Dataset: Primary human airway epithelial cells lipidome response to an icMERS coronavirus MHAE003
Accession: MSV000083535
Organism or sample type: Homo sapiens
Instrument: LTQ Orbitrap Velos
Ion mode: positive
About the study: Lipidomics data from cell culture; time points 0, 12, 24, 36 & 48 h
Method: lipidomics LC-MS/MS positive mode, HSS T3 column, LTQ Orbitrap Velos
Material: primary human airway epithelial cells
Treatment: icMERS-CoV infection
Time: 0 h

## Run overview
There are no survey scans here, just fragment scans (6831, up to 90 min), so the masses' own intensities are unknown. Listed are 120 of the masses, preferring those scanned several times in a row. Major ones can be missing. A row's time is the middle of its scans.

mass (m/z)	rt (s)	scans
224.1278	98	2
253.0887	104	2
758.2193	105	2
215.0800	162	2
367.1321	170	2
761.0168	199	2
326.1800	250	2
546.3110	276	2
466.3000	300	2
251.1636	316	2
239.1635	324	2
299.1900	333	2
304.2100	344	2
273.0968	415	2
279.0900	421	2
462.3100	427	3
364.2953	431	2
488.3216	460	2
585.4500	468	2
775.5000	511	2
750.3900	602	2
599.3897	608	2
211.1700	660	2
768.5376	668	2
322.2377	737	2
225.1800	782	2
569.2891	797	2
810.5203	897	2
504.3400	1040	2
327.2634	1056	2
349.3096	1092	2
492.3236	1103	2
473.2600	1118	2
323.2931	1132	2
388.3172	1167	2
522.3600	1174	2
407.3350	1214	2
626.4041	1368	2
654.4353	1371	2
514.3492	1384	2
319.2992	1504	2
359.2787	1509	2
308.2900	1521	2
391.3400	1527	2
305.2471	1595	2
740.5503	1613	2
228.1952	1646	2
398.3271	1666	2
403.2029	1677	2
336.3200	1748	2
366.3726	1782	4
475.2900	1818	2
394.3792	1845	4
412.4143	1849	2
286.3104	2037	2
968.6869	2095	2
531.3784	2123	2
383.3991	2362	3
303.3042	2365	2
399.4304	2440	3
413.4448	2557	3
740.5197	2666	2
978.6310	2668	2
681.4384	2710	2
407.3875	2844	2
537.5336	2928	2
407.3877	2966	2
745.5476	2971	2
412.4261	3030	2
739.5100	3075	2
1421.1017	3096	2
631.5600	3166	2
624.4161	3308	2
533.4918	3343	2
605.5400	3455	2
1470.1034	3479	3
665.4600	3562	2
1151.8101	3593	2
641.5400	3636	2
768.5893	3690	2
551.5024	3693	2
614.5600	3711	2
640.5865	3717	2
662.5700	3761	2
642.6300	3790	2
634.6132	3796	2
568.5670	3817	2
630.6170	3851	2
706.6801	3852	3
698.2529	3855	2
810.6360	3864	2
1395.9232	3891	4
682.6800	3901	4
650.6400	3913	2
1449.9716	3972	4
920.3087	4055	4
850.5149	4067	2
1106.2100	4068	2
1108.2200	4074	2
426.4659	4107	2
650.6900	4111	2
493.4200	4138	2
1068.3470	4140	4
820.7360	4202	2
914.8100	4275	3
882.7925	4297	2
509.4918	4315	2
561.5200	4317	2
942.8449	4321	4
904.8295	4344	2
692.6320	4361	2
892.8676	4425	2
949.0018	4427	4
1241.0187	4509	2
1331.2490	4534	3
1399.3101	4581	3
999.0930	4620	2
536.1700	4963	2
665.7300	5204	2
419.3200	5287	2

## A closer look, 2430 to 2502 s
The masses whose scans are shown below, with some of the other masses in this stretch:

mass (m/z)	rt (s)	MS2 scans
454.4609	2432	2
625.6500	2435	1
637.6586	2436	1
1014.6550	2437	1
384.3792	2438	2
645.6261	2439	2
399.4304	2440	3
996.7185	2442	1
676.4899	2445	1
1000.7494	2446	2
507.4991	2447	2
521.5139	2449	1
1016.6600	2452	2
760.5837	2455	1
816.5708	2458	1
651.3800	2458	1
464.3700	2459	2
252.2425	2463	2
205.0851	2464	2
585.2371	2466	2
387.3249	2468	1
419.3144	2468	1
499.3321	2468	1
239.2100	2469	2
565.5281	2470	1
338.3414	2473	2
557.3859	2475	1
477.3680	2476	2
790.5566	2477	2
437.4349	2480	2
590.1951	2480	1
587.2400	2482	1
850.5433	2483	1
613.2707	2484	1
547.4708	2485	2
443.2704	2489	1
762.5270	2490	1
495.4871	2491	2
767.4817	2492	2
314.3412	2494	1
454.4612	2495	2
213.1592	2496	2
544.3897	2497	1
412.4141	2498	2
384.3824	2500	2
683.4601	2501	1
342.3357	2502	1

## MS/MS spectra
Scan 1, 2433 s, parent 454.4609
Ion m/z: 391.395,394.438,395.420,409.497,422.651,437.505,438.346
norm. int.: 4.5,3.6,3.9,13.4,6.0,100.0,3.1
Best ion formula, uncertain: C29H60NO2+. Much of the strong signal is not assigned to this ion.

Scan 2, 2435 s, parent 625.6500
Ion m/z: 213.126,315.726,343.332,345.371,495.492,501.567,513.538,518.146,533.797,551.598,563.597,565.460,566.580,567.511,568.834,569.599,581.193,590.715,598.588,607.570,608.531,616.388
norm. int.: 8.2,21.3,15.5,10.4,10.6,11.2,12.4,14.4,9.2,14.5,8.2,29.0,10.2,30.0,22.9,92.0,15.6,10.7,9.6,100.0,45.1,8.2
Likely inorganic or metal-containing ion.

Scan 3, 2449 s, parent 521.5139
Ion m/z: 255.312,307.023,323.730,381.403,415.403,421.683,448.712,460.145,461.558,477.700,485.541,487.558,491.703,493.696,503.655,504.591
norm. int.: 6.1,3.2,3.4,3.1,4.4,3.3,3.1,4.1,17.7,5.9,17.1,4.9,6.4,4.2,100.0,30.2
Likely inorganic or metal-containing ion.

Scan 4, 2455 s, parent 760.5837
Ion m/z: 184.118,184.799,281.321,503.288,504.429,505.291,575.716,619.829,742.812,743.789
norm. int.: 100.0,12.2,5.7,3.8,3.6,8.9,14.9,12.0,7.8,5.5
Best ion formula, uncertain: C42H83NO8P+. This scan alone may not settle the call. Much of the strong signal is not assigned to this ion.

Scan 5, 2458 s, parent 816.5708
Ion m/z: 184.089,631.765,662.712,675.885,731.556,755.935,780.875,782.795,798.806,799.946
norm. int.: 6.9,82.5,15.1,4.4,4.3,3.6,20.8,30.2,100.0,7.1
Best ion formula, uncertain: C44H83NO10P+. This scan alone may not settle the call. Much of the strong signal is not assigned to this ion.

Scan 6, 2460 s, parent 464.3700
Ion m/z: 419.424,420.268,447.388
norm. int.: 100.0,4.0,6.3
Best ion formula, uncertain: C28H50NO4+. This scan alone may not settle the call. Much of the strong signal is not assigned to this ion.

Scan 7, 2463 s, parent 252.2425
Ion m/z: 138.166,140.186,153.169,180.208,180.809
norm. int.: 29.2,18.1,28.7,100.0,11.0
Ion formula C15H30N3+; adduct and structure open. This scan alone may not settle the call. Much of the strong signal is not assigned to this ion.

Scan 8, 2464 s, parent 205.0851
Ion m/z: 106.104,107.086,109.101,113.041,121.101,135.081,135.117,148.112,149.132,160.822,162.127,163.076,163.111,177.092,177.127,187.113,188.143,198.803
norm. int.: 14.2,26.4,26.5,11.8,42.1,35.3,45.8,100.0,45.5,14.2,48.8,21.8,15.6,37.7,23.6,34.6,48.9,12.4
Best ion formula, uncertain: C12H13O3+. This spectrum alone may not be enough to confirm it.

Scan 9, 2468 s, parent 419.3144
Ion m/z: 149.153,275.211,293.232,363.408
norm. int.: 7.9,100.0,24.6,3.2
Ion formula C26H43O4+; adduct and structure open. This scan alone may not settle the call. Much of the strong signal is not assigned to this ion.

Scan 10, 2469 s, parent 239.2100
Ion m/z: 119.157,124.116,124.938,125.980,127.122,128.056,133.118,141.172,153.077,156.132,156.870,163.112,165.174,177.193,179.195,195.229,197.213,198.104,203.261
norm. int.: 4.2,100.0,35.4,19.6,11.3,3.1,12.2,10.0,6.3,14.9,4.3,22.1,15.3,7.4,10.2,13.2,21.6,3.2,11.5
Ion formula C14H27N2O+; adduct and structure open. This scan alone may not settle the call. Much of the strong signal is not assigned to this ion.

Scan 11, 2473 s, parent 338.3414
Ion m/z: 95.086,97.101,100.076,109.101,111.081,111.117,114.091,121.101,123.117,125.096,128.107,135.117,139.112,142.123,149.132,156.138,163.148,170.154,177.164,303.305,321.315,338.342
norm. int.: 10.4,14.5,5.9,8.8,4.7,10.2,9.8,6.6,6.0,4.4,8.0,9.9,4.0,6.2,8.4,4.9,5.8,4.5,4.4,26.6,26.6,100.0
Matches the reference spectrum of FA 22:1 amide: C22H43NO, ion [M+H]+. Class: fatty acid amide.

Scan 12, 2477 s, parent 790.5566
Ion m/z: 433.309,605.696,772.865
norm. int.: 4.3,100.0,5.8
Ion formula C42H81NO10P+; adduct and structure open. This scan alone may not settle the call. Much of the strong signal is not assigned to this ion.

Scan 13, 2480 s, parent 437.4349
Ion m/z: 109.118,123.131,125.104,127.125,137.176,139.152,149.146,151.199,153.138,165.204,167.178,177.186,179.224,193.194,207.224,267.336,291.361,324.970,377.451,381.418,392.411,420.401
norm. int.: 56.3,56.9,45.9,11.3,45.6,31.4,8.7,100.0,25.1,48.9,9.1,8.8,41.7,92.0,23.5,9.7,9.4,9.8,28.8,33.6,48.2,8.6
Ion formula C29H57O2+; adduct and structure open. This scan alone may not settle the call. Much of the strong signal is not assigned to this ion.

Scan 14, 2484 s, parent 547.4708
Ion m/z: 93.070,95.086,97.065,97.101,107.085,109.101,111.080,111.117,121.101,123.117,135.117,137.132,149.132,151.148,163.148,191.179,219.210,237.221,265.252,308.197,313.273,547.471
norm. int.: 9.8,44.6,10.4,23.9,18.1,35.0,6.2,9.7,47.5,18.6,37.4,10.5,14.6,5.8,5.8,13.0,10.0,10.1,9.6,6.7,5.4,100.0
Ion formula C35H63O4+; adduct and structure open. Likely class: Glycerolipids.

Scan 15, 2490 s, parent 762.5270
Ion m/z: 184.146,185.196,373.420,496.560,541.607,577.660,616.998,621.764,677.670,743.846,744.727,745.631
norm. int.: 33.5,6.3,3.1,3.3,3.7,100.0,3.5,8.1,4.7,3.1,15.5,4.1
Best ion formula, uncertain: C40H77NO10P+. Much of the strong signal is not assigned to this ion.

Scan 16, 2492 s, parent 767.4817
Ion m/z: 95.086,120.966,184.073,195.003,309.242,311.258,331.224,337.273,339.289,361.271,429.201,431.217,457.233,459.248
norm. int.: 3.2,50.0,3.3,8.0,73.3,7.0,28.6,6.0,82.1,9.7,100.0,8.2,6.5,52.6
Ion C40H73NaO10P+, likely [M+Na]+ of C40H73O10P; structure open. Likely class: Glycerophospholipids.

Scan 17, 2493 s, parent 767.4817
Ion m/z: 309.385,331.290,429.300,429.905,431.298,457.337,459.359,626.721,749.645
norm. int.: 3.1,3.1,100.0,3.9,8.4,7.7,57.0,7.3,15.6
Ion C40H73NaO10P+, likely [M+Na]+ of C40H73O10P; structure open. Likely class: Glycerophospholipids. This scan alone may not settle the call.

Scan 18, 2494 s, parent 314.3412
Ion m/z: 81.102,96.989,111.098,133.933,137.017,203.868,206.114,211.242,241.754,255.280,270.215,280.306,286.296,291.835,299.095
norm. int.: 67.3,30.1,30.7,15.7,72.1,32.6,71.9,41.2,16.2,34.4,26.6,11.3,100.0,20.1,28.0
Best ion formula, uncertain: C20H44NO+. Much of the strong signal is not assigned to this ion.

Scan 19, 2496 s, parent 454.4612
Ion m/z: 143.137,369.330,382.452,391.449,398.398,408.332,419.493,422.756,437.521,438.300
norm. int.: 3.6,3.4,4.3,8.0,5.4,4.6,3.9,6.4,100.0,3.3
Best ion formula, uncertain: C29H60NO2+. Much of the strong signal is not assigned to this ion.

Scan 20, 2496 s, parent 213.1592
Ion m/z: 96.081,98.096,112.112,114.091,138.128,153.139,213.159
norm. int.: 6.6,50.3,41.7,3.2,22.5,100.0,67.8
Ion formula C11H21N2O2+; adduct and structure open.

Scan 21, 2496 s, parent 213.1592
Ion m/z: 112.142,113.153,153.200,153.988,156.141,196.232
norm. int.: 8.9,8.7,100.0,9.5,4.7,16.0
Ion formula C11H21N2O2+; adduct and structure open. This scan alone may not settle the call. Much of the strong signal is not assigned to this ion.

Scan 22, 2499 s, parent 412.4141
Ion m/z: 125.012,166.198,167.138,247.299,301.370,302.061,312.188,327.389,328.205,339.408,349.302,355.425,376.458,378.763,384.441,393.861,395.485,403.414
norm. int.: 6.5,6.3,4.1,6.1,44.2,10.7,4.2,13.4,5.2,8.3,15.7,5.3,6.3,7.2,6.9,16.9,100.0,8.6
Best ion formula, uncertain: C26H54NO2+. Much of the strong signal is not assigned to this ion.

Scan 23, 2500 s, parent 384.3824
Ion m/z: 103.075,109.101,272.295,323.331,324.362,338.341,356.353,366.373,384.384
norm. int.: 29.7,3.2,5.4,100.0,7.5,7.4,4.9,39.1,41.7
Ion C24H50NO2+, likely [M+H]+ of C24H49NO2; structure open.
Chance of each structure for C24H49NO2 [M+H]+:
  NAE 22:0, CCCCCCCCCCCCCCCCCCCCCC(=O)NCCO: 16%
  other: 84%

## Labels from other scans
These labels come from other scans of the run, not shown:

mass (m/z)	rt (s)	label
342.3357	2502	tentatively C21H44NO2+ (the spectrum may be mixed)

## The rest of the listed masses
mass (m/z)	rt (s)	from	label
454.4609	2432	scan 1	tentatively C29H60NO2+ (the spectrum may be mixed)
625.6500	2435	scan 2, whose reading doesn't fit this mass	unknown
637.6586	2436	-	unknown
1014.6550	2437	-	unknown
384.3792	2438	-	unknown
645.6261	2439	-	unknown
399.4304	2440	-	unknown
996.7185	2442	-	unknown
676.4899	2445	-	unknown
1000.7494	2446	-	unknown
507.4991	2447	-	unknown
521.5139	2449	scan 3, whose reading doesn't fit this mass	unknown
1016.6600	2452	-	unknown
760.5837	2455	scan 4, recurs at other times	tentatively C42H83NO8P+ (the spectrum may be mixed) (perhaps background, or a peak's tail)
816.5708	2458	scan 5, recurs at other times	tentatively C44H83NO10P+ (the spectrum may be mixed) (perhaps background, or a peak's tail)
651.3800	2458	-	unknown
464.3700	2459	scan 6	tentatively C28H50NO4+ (the spectrum may be mixed)
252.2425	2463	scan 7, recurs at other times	probably C15H30N3+ (the spectrum may be mixed) (perhaps background, or a peak's tail)
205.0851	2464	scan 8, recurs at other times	tentatively C12H13O3+ (perhaps background, or a peak's tail)
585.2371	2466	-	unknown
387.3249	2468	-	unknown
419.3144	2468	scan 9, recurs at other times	probably C26H43O4+ (the spectrum may be mixed) (perhaps background, or a peak's tail)
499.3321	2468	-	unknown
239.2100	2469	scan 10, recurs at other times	probably C14H27N2O+ (the spectrum may be mixed) (perhaps background, or a peak's tail)
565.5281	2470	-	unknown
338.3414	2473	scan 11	putatively FA 22:1 amide, C22H43NO [M+H]+, usually a lab contaminant
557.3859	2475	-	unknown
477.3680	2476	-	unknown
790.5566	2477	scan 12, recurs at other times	probably C42H81NO10P+ (the spectrum may be mixed) (perhaps background, or a peak's tail)
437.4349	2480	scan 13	probably C29H57O2+ (the spectrum may be mixed)
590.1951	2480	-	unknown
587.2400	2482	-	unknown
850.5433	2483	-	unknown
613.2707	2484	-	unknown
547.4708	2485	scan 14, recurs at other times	C35H63O4+ (perhaps background, or a peak's tail)
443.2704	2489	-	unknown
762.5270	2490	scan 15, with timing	probably [M+NH4]+ of the molecule that gives 767.4817 (C40H73O10P)
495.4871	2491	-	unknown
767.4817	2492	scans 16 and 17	probably C40H73O10P [M+Na]+
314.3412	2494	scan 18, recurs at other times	tentatively C20H44NO+ (the spectrum may be mixed) (perhaps background, or a peak's tail)
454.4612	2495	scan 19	tentatively C29H60NO2+ (the spectrum may be mixed)
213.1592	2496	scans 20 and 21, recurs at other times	C11H21N2O2+ (perhaps background, or a peak's tail)
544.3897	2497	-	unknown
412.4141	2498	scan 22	tentatively C26H54NO2+ (the spectrum may be mixed)
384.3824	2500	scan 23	probably C24H49NO2 [M+H]+
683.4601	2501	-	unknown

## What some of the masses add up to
- At 2492 s, 2 masses probably come from one molecule, C40H73O10P: 767.4817 [M+Na]+ and 762.5270 [M+NH4]+.